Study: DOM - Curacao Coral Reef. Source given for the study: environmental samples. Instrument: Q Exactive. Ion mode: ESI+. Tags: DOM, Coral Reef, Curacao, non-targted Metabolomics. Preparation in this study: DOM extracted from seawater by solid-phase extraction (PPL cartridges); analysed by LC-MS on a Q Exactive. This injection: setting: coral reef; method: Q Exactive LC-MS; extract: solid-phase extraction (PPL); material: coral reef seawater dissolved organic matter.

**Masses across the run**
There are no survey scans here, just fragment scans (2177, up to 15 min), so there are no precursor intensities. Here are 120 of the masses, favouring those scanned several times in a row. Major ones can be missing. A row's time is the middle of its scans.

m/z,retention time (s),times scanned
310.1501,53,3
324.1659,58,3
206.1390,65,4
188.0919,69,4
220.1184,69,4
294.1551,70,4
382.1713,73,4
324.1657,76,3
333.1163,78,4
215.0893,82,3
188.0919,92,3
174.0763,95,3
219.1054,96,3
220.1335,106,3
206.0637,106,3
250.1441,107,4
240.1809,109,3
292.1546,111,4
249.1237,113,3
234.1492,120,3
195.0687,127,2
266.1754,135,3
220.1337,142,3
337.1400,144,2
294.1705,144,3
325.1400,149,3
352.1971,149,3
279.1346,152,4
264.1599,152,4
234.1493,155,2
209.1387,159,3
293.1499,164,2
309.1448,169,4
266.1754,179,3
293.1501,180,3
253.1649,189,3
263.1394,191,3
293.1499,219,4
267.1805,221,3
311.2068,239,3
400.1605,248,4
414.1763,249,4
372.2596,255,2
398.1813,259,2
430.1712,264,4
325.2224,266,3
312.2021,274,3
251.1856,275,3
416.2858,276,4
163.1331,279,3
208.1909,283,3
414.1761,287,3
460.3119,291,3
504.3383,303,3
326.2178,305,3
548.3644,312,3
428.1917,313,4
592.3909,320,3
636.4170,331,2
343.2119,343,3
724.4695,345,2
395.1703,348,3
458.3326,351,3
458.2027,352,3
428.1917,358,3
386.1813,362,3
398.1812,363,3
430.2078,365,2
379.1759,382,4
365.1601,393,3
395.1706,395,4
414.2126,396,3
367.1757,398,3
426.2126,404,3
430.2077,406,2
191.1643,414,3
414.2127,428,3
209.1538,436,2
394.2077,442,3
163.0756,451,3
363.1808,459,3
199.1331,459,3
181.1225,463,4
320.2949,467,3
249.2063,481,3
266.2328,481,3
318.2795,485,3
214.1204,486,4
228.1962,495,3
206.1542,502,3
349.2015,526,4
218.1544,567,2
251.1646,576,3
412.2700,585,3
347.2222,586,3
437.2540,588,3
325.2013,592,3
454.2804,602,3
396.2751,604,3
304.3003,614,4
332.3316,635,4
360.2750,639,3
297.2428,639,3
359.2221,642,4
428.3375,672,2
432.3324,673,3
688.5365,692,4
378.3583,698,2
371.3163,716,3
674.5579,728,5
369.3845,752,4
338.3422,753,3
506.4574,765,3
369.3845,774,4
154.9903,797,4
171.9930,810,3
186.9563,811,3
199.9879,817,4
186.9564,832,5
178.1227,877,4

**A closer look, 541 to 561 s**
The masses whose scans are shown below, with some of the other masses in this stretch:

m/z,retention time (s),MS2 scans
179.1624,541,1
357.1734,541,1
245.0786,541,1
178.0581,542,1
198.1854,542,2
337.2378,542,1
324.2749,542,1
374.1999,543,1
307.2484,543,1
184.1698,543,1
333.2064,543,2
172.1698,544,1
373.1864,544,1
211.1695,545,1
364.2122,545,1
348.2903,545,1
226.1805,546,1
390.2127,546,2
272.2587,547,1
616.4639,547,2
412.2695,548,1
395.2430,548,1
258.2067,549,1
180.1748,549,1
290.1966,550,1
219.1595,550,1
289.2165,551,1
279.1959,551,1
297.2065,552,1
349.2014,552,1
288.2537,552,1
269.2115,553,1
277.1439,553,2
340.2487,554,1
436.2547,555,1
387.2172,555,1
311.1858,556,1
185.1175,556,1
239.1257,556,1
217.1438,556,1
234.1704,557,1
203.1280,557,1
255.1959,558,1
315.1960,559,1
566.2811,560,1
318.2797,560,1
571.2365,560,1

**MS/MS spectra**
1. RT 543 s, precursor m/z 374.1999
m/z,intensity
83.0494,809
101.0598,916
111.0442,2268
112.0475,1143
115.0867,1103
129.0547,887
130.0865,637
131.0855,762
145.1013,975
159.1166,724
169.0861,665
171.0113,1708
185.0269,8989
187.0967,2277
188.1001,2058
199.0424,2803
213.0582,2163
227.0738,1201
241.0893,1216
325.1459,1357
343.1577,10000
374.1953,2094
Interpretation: C18H32NO5S+; most likely C18H28O5S as [M+NH4]+. No structure assigned.
Peak assignments:
- 374.1953 = C18H32NO5S+ (precursor)
- 343.1577 = C17H27O5S+ (loss of CH5N)
- 241.0893 = C12H17O3S+
- 227.0738 = C11H15O3S+
- 213.0582 = C10H13O3S+
- 199.0424 = C9H11O3S+
- 187.0967 = C9H15O4+
- 185.0269 = C8H9O3S+
- 171.0113 = C7H7O3S+
- 169.0861 = C9H13O3+
- 159.1166 = C12H15+
- 145.1013 = C11H13+
- 131.0855 = C10H11+
- 129.0547 = C6H9O3+
- 111.0442 = C6H7O2+
- 101.0598 = C5H9O2+
- 83.0494 = C5H7O+

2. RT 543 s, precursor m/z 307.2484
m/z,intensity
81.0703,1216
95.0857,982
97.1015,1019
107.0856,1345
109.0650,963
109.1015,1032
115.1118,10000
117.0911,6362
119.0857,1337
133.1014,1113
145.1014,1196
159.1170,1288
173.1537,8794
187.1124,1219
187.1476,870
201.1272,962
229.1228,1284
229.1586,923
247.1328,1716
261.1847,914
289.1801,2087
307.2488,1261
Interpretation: C16H35O5+; most likely C16H34O5 as [M+H]+. No structure assigned.
Peak assignments:
- 307.2488 = C16H35O5+ (precursor)
- 173.1537 = C10H21O2+
- 159.1170 = C12H15+
- 145.1014 = C11H13+
- 133.1014 = C10H13+
- 119.0857 = C9H11+
- 117.0911 = C6H13O2+
- 115.1118 = C7H15O+
- 109.1015 = C8H13+
- 109.0650 = C7H9O+
- 107.0856 = C8H11+
- 97.1015 = C7H13+
- 95.0857 = C7H11+
- 81.0703 = C6H9+
Candidates for C16H34O5 [M+H]+, with the chance of each:
- CCCCOCC(C)OCC(C)OCC(C)OCC(C)O, p=0.09
- 2-[2-[2-(2-butoxypropoxy)propoxy]propoxy]propan-1-ol, CCCCOC(C)COC(C)COC(C)COC(C)CO, p=0.04
- other, p=0.87

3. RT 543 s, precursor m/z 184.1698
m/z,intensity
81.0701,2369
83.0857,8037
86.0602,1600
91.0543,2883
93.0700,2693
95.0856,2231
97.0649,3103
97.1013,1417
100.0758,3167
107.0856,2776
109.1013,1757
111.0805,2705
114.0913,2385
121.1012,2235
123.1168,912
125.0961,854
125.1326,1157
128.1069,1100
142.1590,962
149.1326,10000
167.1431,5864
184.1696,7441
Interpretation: The ion is C11H22NO+.
Peak assignments:
- 184.1696 = C11H22NO+ (precursor)
- 167.1431 = C11H19O+ (loss of NH3)
- 149.1326 = C11H17+ (loss of H2O + NH3)
- 142.1590 = C9H20N+ (loss of C2H2O)
- 128.1069 = C7H14NO+ (loss of C4H8)
- 125.1326 = C9H17+ (loss of C2H5NO)
- 125.0961 = C8H13O+ (loss of C3H9N)
- 123.1168 = C9H15+ (loss of C2H7NO)
- 121.1012 = C9H13+
- 114.0913 = C6H12NO+ (loss of C5H10)
- 111.0805 = C7H11O+ (loss of C4H11N)
- 109.1013 = C8H13+ (loss of C3H9NO)
- 107.0856 = C8H11+
- 100.0758 = C5H10NO+ (loss of C6H12)
- 97.1013 = C7H13+ (loss of C4H9NO)
- 97.0649 = C6H9O+ (loss of C5H13N)
- 95.0856 = C7H11+ (loss of C4H11NO)
- 93.0700 = C7H9+
- 91.0543 = C7H7+
- 86.0602 = C4H8NO+ (loss of C7H14)
- 83.0857 = C6H11+
- 81.0701 = C6H9+
Candidates for C11H23NO2 [M+H-H2O]+, with the chance of each:
- 3-hydroxyundecanamide, CCCCCCCCC(O)CC(N)=O, p=0.18
- other, p=0.82

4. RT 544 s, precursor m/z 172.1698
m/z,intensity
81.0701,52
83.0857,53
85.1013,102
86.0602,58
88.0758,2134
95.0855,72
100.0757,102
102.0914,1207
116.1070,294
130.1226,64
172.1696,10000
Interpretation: C10H22NO+; most likely C10H21NO as [M+H]+. No structure assigned.
Peak assignments:
- 172.1696 = C10H22NO+ (precursor)
- 116.1070 = C6H14NO+ (loss of C4H8)
- 102.0914 = C5H12NO+ (loss of C5H10)
- 100.0757 = C5H10NO+ (loss of C5H12)
- 88.0758 = C4H10NO+ (loss of C6H12)
- 85.1013 = C6H13+ (loss of C4H9NO)
Candidates for C10H21NO [M+H]+, with the chance of each:
- Decanamide, CCCCCCCCCC(N)=O, p=0.20
- other, p=0.80

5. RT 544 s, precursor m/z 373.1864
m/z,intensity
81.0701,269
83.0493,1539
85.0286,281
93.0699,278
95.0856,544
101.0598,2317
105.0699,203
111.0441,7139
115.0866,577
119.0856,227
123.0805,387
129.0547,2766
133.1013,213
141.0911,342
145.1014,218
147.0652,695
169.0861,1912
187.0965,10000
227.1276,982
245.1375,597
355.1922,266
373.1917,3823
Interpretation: The ion is C18H29O8+.
Peak assignments:
- 245.1375 = C12H21O5+
- 227.1276 = C12H19O4+
- 187.0965 = C9H15O4+
- 169.0861 = C9H13O3+
- 147.0652 = C6H11O4+
- 129.0547 = C6H9O3+
- 111.0441 = C6H7O2+
- 101.0598 = C5H9O2+
- 95.0856 = C7H11+
- 83.0493 = C5H7O+

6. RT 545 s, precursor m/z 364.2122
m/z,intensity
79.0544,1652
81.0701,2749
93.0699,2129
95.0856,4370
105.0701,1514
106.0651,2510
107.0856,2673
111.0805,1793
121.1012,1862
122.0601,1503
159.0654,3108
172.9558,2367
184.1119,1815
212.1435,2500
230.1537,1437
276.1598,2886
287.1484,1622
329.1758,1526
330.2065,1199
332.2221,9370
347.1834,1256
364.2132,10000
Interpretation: The ion is C20H30NO5+.
Peak assignments:
- 364.2132 = C20H30NO5+ (precursor)
- 329.1758 = C20H25O4+ (loss of H2O + NH3)
- 276.1598 = C16H22NO3+ (loss of C4H8O2)
- 230.1537 = C15H20NO+
- 212.1435 = C15H18N+
- 184.1119 = C13H14N+
- 159.0654 = C7H11O4+
- 122.0601 = C7H8NO+
- 121.1012 = C9H13+
- 111.0805 = C7H11O+
- 107.0856 = C8H11+
- 106.0651 = C7H8N+
- 105.0701 = C8H9+
- 95.0856 = C7H11+
- 93.0699 = C7H9+
- 81.0701 = C6H9+
- 79.0544 = C6H7+

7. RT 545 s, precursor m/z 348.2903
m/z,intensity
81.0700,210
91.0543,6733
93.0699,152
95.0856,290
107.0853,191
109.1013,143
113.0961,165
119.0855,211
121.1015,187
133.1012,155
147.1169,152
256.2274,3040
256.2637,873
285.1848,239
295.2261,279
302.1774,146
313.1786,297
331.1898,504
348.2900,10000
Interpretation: C22H38NO2+; most likely C22H38NO2 as [M]+. No structure assigned.
Peak assignments:
- 348.2900 = C22H38NO2+ (precursor)
- 256.2637 = C16H34NO+ (loss of C6H4O)
- 256.2274 = C15H30NO2+ (loss of C7H8)
- 95.0856 = C7H11+
- 91.0543 = C7H7+
Candidates for C22H38NO2 [M]+, with the chance of each:
- C[N+](C)(CCCCCCCCCCCCC(=O)O)Cc1ccccc1 (in silico), p=0.19
- other, p=0.81

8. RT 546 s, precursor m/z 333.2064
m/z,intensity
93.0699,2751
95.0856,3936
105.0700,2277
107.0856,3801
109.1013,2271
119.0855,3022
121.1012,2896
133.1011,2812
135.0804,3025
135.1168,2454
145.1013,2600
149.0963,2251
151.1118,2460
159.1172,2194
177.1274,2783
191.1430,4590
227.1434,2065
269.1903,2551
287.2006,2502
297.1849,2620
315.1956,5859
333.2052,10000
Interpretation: The ion is C20H29O4+.
Peak assignments:
- 333.2052 = C20H29O4+ (precursor)
- 315.1956 = C20H27O3+ (loss of H2O)
- 297.1849 = C20H25O2+ (loss of 2 H2O)
- 287.2006 = C19H27O2+ (loss of CH2O2)
- 269.1903 = C19H25O+ (loss of CH2O2 + H2O)
- 227.1434 = C16H19O+
- 191.1430 = C13H19O+
- 177.1274 = C12H17O+
- 159.1172 = C12H15+
- 151.1118 = C10H15O+
- 149.0963 = C10H13O+
- 145.1013 = C11H13+
- 135.1168 = C10H15+
- 135.0804 = C9H11O+
- 133.1011 = C10H13+
- 121.1012 = C9H13+
- 119.0855 = C9H11+
- 109.1013 = C8H13+
- 107.0856 = C8H11+
- 105.0700 = C8H9+
- 95.0856 = C7H11+
- 93.0699 = C7H9+

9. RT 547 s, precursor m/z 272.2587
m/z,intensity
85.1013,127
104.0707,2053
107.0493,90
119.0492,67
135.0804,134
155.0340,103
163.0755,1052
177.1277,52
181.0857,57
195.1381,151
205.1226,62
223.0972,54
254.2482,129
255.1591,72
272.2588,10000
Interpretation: C16H34NO2+; most likely C16H33NO2 as [M+H]+. No structure assigned.
Peak assignments:
- 272.2588 = C16H34NO2+ (precursor)
- 254.2482 = C16H32NO+ (loss of H2O)
- 104.0707 = C4H10NO2+
- 85.1013 = C6H13+
Candidates for C16H33NO2 [M+H]+, with the chance of each:
- 2-(Dodecyldimethylammonio)acetate, CCCCCCCCCCCC[N+](C)(C)CC(=O)[O-], p=0.27
- other, p=0.73

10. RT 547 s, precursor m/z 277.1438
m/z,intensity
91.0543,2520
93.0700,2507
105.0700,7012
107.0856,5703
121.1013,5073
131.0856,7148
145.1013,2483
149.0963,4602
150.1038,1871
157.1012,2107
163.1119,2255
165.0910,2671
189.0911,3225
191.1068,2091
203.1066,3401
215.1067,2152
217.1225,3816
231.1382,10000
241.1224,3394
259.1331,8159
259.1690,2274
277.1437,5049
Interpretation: The ion is C16H21O4+.
Peak assignments:
- 277.1437 = C16H21O4+ (precursor)
- 259.1331 = C16H19O3+ (loss of H2O)
- 241.1224 = C16H17O2+ (loss of 2 H2O)
- 231.1382 = C15H19O2+ (loss of CH2O2)
- 217.1225 = C14H17O2+ (loss of C2H4O2)
- 215.1067 = C14H15O2+ (loss of C2H6O2)
- 203.1066 = C13H15O2+ (loss of C3H6O2)
- 191.1068 = C12H15O2+ (loss of C4H6O2)
- 189.0911 = C12H13O2+ (loss of C4H8O2)
- 165.0910 = C10H13O2+
- 163.1119 = C11H15O+
- 157.1012 = C12H13+
- 150.1038 = C10H14O+•
- 149.0963 = C10H13O+
- 145.1013 = C11H13+
- 131.0856 = C10H11+
- 121.1013 = C9H13+
- 107.0856 = C8H11+
- 105.0700 = C8H9+
- 93.0700 = C7H9+
- 91.0543 = C7H7+

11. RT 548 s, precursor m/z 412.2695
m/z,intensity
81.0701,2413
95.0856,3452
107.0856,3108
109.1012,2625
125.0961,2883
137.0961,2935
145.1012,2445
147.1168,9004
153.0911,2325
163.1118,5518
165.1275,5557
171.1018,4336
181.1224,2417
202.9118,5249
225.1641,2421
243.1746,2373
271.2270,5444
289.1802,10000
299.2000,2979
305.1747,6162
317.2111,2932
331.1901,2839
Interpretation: C22H38NO6+; most likely C22H34O6 as [M+NH4]+. No structure assigned.
Peak assignments:
- 331.1901 = C20H27O4+
- 317.2111 = C20H29O3+
- 299.2000 = C20H27O2+
- 271.2270 = C16H31O3+
- 225.1641 = C17H21+
- 181.1224 = C11H17O2+
- 171.1018 = C9H15O3+
- 165.1275 = C11H17O+
- 163.1118 = C11H15O+
- 153.0911 = C9H13O2+
- 147.1168 = C11H15+
- 145.1012 = C11H13+
- 137.0961 = C9H13O+
- 125.0961 = C8H13O+
- 109.1012 = C8H13+
- 107.0856 = C8H11+
- 95.0856 = C7H11+
- 81.0701 = C6H9+

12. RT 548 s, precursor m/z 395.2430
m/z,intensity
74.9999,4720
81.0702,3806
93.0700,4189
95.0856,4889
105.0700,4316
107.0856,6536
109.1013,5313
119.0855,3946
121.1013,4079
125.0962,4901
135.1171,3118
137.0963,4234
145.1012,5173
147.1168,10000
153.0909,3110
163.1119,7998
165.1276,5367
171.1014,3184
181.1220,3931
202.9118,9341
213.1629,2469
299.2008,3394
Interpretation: Comes out with scan 11, and the two masses fit one molecule, C22H34O6, as [M+NH4]+ there and [M+H]+ here. The ion is then C22H35O6+.
Peak assignments:
- 299.2008 = C20H27O2+
- 213.1629 = C16H21+
- 181.1220 = C11H17O2+
- 171.1014 = C9H15O3+
- 165.1276 = C11H17O+
- 163.1119 = C11H15O+
- 153.0909 = C9H13O2+
- 147.1168 = C11H15+
- 145.1012 = C11H13+
- 137.0963 = C9H13O+
- 135.1171 = C10H15+
- 125.0962 = C8H13O+
- 121.1013 = C9H13+
- 119.0855 = C9H11+
- 109.1013 = C8H13+
- 107.0856 = C8H11+
- 105.0700 = C8H9+
- 95.0856 = C7H11+
- 93.0700 = C7H9+
- 81.0702 = C6H9+

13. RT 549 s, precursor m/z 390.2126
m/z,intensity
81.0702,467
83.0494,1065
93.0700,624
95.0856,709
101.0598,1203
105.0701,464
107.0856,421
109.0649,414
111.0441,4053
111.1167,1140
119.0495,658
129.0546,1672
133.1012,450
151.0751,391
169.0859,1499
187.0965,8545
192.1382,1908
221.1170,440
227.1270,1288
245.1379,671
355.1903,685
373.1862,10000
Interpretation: The ion is C18H32NO8+. A better scan would help confirm this.
Peak assignments:
- 373.1862 = C18H29O8+ (loss of NH3)
- 245.1379 = C12H21O5+
- 227.1270 = C12H19O4+
- 192.1382 = C12H18NO+
- 187.0965 = C9H15O4+
- 169.0859 = C9H13O3+
- 133.1012 = C10H13+
- 129.0546 = C6H9O3+
- 119.0495 = C8H7O+
- 111.1167 = C8H15+
- 111.0441 = C6H7O2+
- 109.0649 = C7H9O+
- 107.0856 = C8H11+
- 105.0701 = C8H9+
- 101.0598 = C5H9O2+
- 95.0856 = C7H11+
- 93.0700 = C7H9+
- 83.0494 = C5H7O+
- 81.0702 = C6H9+

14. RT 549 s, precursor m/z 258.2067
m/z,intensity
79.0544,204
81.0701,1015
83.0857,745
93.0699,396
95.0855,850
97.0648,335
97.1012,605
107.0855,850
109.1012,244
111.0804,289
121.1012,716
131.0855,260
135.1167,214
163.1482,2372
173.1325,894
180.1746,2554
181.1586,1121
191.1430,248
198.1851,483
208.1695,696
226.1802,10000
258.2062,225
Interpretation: The ion is C14H28NO3+. Class: Fatty Acyls.
Peak assignments:
- 258.2062 = C14H28NO3+ (precursor)
- 226.1802 = C13H24NO2+ (loss of CH4O)
- 208.1695 = C13H22NO+
- 198.1851 = C12H24NO+ (loss of C2H4O2)
- 181.1586 = C12H21O+ (loss of C2H7NO2)
- 180.1746 = C12H22N+ (loss of C2H6O3)
- 173.1325 = C13H17+
- 163.1482 = C12H19+
- 121.1012 = C9H13+
- 107.0855 = C8H11+
- 97.1012 = C7H13+
- 95.0855 = C7H11+
- 83.0857 = C6H11+
- 81.0701 = C6H9+

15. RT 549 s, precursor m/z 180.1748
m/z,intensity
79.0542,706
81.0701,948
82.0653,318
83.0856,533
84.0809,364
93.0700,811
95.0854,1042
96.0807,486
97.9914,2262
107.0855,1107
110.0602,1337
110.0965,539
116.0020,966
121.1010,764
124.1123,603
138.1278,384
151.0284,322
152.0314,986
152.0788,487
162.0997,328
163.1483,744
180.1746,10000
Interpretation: The ion is C12H22N+. May be an in-source fragment.
Peak assignments:
- 180.1746 = C12H22N+ (precursor)
- 163.1483 = C12H19+ (loss of NH3)
- 138.1278 = C9H16N+ (loss of C3H6)
- 124.1123 = C8H14N+ (loss of C4H8)
- 121.1010 = C9H13+ (loss of C3H9N)
- 110.0965 = C7H12N+ (loss of C5H10)
- 107.0855 = C8H11+ (loss of C4H11N)
- 96.0807 = C6H10N+ (loss of C6H12)
- 95.0854 = C7H11+ (loss of C5H11N)
- 93.0700 = C7H9+ (loss of C5H13N)
- 84.0809 = C5H10N+ (loss of C7H12)
- 83.0856 = C6H11+ (loss of C6H11N)
- 82.0653 = C5H8N+ (loss of C7H14)
- 81.0701 = C6H9+ (loss of C6H13N)
- 79.0542 = C6H7+

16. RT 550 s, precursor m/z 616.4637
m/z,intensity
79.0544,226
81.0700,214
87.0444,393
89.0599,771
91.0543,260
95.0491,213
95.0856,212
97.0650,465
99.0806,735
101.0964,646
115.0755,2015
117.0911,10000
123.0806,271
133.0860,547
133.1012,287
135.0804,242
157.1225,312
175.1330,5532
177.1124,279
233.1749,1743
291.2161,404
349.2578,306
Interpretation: [M+NH4]+ of C30H62O11: PPG (10), CC(O)COC(C)COC(C)COC(C)COC(C)COC(C)COC(C)COC(C)COC(C)COC(C)CO, or an isomer much like it. Class: Organooxygen compounds.
Peak assignments:
- 291.2161 = C15H31O5+
- 233.1749 = C12H25O4+
- 175.1330 = C9H19O3+
- 133.0860 = C6H13O3+
- 117.0911 = C6H13O2+
- 115.0755 = C6H11O2+
- 101.0964 = C6H13O+
- 99.0806 = C6H11O+
- 97.0650 = C6H9O+
- 89.0599 = C4H9O2+
Candidates for C30H62O11 [M+NH4]+, with the chance of each:
- PPG (10), CC(O)COC(C)COC(C)COC(C)COC(C)COC(C)COC(C)COC(C)COC(C)COC(C)CO, p=0.47
- CC(O)COC(C)COC(C)COC(C)COC(C)COCC(C)OCC(C)OCC(C)OCC(C)OCC(C)O, p=0.10
- other, p=0.43

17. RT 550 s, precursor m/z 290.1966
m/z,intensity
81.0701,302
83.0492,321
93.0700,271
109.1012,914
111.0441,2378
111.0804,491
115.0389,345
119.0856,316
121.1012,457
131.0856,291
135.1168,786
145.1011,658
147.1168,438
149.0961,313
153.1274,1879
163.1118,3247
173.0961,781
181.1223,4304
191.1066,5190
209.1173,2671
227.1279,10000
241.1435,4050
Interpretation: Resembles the [M+NH4]+ spectrum of 4-Oxododecanedioic acid (O=C(O)CCCCCCCC(=O)CCC(=O)O, m/z 262.1649); the precursor differs by +C2H4. That gives C14H24O5 ([M+NH4]+). Treat the relationship as a lead only.
Peak assignments:
- 227.1279 = C12H19O4+
- 209.1173 = C12H17O3+
- 191.1066 = C12H15O2+
- 181.1223 = C11H17O2+
- 173.0961 = C12H13O+
- 163.1118 = C11H15O+
- 153.1274 = C10H17O+
- 149.0961 = C10H13O+
- 147.1168 = C11H15+
- 145.1011 = C11H13+
- 135.1168 = C10H15+
- 121.1012 = C9H13+
- 119.0856 = C9H11+
- 111.0804 = C7H11O+
- 111.0441 = C6H7O2+
- 109.1012 = C8H13+
- 93.0700 = C7H9+
- 83.0492 = C5H7O+

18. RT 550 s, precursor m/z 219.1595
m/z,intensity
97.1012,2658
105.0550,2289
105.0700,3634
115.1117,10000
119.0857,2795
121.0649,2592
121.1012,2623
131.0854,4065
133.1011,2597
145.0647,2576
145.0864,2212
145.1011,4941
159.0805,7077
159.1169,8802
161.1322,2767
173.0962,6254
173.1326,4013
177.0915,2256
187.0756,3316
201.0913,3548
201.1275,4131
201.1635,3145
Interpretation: C11H23O4+; most likely C11H22O4 as [M+H]+. No structure assigned.

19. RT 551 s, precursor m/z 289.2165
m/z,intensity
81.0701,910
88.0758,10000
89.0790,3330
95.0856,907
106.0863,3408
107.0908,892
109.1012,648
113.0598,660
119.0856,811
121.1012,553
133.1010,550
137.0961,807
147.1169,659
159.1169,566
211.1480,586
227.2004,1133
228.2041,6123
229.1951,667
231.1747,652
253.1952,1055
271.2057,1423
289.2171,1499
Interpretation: Ion formula probably C19H29O2+. Much of the strong signal is not assigned to this ion.

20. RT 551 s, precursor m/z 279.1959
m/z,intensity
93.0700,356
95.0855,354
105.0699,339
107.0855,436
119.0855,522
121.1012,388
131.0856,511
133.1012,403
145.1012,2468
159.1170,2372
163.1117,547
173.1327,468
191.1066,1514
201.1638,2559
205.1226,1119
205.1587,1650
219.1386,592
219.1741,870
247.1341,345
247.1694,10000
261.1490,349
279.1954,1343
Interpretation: The ion is C17H27O3+.
Peak assignments:
- 279.1954 = C17H27O3+ (precursor)
- 247.1694 = C16H23O2+ (loss of CH4O)
- 219.1741 = C15H23O+ (loss of C2H4O2)
- 219.1386 = C14H19O2+ (loss of C3H8O)
- 205.1587 = C14H21O+ (loss of C3H6O2)
- 205.1226 = C13H17O2+ (loss of C4H10O)
- 201.1638 = C15H21+ (loss of C2H6O3)
- 191.1066 = C12H15O2+ (loss of C5H12O)
- 173.1327 = C13H17+
- 163.1117 = C11H15O+
- 159.1170 = C12H15+
- 145.1012 = C11H13+
- 133.1012 = C10H13+
- 131.0856 = C10H11+
- 119.0855 = C9H11+
- 107.0855 = C8H11+

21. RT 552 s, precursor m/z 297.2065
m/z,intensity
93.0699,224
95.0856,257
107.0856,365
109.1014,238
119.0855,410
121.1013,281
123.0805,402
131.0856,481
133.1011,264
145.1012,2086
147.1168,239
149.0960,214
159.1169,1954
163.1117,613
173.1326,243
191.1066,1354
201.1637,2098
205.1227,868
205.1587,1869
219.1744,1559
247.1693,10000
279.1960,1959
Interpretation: The ion is C17H29O4+.
Peak assignments:
- 279.1960 = C17H27O3+ (loss of H2O)
- 247.1693 = C16H23O2+
- 219.1744 = C15H23O+ (loss of C2H6O3)
- 205.1587 = C14H21O+ (loss of C3H8O3)
- 201.1637 = C15H21+
- 163.1117 = C11H15O+
- 159.1169 = C12H15+
- 145.1012 = C11H13+
- 131.0856 = C10H11+
- 123.0805 = C8H11O+
- 119.0855 = C9H11+

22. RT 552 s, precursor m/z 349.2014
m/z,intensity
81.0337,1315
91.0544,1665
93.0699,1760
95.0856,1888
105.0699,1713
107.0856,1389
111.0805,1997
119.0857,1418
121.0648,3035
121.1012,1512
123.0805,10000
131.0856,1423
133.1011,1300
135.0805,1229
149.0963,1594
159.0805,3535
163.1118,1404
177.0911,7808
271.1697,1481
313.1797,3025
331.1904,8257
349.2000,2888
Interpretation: C20H29O5+; most likely C20H28O5 as [M+H]+. No structure assigned.
Peak assignments:
- 349.2000 = C20H29O5+ (precursor)
- 331.1904 = C20H27O4+ (loss of H2O)
- 313.1797 = C20H25O3+ (loss of 2 H2O)
- 271.1697 = C18H23O2+ (loss of C2H6O3)
- 177.0911 = C11H13O2+
- 163.1118 = C11H15O+
- 159.0805 = C11H11O+
- 149.0963 = C10H13O+
- 135.0805 = C9H11O+
- 133.1011 = C10H13+
- 131.0856 = C10H11+
- 123.0805 = C8H11O+
- 121.1012 = C9H13+
- 121.0648 = C8H9O+
- 119.0857 = C9H11+
- 111.0805 = C7H11O+
- 107.0856 = C8H11+
- 105.0699 = C8H9+
- 95.0856 = C7H11+
- 93.0699 = C7H9+
- 91.0544 = C7H7+
- 81.0337 = C5H5O+

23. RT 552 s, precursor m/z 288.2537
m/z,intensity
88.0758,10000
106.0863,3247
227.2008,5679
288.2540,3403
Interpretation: Neutral formula C16H33NO3 ([M+H]+); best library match Lauryl diethanolamide, SMILES CCCCCCCCCCCC(=O)N(CCO)CCO. Chain isomers are possible. (Fatty Acyls).
Peak assignments:
- 288.2540 = C16H34NO3+ (precursor)
- 227.2008 = C14H27O2+ (loss of C2H7NO)
- 106.0863 = C4H12NO2+
- 88.0758 = C4H10NO+

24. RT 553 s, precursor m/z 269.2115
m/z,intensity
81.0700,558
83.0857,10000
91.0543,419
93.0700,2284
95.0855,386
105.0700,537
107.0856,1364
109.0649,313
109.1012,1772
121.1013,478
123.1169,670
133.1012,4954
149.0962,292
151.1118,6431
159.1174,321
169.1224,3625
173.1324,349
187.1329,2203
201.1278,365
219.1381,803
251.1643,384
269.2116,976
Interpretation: The ion is C16H29O3+.
Peak assignments:
- 269.2116 = C16H29O3+ (precursor)
- 187.1329 = C10H19O3+ (loss of C6H10)
- 169.1224 = C10H17O2+
- 151.1118 = C10H15O+
- 133.1012 = C10H13+
- 123.1169 = C9H15+
- 121.1013 = C9H13+
- 109.1012 = C8H13+
- 107.0856 = C8H11+
- 105.0700 = C8H9+
- 93.0700 = C7H9+
- 91.0543 = C7H7+
- 83.0857 = C6H11+
- 81.0700 = C6H9+

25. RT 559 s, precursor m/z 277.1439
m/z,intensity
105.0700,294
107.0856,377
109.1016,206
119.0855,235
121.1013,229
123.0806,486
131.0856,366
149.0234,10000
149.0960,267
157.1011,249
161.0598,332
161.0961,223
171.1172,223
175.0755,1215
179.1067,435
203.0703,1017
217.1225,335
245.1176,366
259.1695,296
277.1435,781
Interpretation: The ion is C16H21O4+.
Peak assignments:
- 277.1435 = C16H21O4+ (precursor)
- 203.0703 = C12H11O3+ (loss of C4H10O)
- 179.1067 = C11H15O2+ (loss of C5H6O2)
- 175.0755 = C11H11O2+
- 149.0234 = C8H5O3+
- 123.0806 = C8H11O+

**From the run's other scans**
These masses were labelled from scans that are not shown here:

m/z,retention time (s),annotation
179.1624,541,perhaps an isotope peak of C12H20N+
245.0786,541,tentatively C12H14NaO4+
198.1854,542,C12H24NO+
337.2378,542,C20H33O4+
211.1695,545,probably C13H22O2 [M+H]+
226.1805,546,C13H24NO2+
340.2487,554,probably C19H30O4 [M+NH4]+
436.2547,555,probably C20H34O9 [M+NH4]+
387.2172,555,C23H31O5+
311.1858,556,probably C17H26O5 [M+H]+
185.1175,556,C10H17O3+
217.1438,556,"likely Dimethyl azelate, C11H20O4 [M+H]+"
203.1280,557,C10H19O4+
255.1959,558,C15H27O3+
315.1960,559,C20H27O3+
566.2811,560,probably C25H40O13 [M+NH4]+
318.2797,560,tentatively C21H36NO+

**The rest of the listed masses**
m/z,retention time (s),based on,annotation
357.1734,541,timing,probably [M+H]+ of the molecule that gives 374.1999 (C18H28O5S)
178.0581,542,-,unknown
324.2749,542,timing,probably [M+NH4]+ of the molecule that gives 307.2484 (C16H34O5)
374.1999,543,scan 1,probably C18H28O5S [M+NH4]+
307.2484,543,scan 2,probably C16H34O5 [M+H]+
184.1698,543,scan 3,C11H22NO+
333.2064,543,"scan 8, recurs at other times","C20H29O4+ (perhaps background, or a peak's tail)"
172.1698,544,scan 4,probably C10H21NO [M+H]+
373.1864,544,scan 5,C18H29O8+
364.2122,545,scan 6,C20H30NO5+
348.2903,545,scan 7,probably C22H38NO2 [M]+
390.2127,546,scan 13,probably C18H32NO8+
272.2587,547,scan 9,probably C16H33NO2 [M+H]+
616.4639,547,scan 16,"PPG (10) or an isomer, C30H62O11 [M+NH4]+, usually a lab contaminant"
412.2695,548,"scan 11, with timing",probably [M+NH4]+ of the molecule that gives 395.2430 (C22H34O6)
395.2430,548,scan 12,probably C22H34O6 [M+H]+
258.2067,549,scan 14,C14H28NO3+
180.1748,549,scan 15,C12H22N+
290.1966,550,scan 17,probably C14H24O5 [M+NH4]+
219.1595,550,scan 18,probably C11H22O4 [M+H]+
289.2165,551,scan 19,tentatively C19H29O2+ (the spectrum may be mixed)
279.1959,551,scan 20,C17H27O3+
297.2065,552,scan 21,C17H29O4+
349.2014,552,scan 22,probably C20H28O5 [M+H]+
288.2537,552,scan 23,"putatively Lauryl diethanolamide or an isomer, C16H33NO3 [M+H]+, usually a lab contaminant"
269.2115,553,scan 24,C16H29O3+
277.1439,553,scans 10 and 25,C16H21O4+
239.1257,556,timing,probably [M+Na]+ of the molecule that gives 217.1438 (likely Dimethyl azelate)
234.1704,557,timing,probably [M+NH4]+ of the molecule that gives 217.1438 (likely Dimethyl azelate)
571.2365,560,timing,probably [M+Na]+ of the molecule that gives 566.2811 (C25H40O13)

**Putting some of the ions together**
- At 543 s, 2 masses probably come from one molecule, C18H28O5S: 374.1999 [M+NH4]+ and 357.1734 [M+H]+.
- At 543 s, 2 masses probably come from one molecule, C16H34O5: 307.2484 [M+H]+ and 324.2749 [M+NH4]+.
- At 548 s, 2 masses probably come from one molecule, C22H34O6: 395.2430 [M+H]+ and 412.2695 [M+NH4]+.
- At 556 s, 3 masses probably come from one molecule, likely Dimethyl azelate (C11H20O4): 217.1438 [M+H]+, 239.1257 [M+Na]+ and 234.1704 [M+NH4]+.
- At 560 s, 2 masses probably come from one molecule, C25H40O13: 566.2811 [M+NH4]+ and 571.2365 [M+Na]+.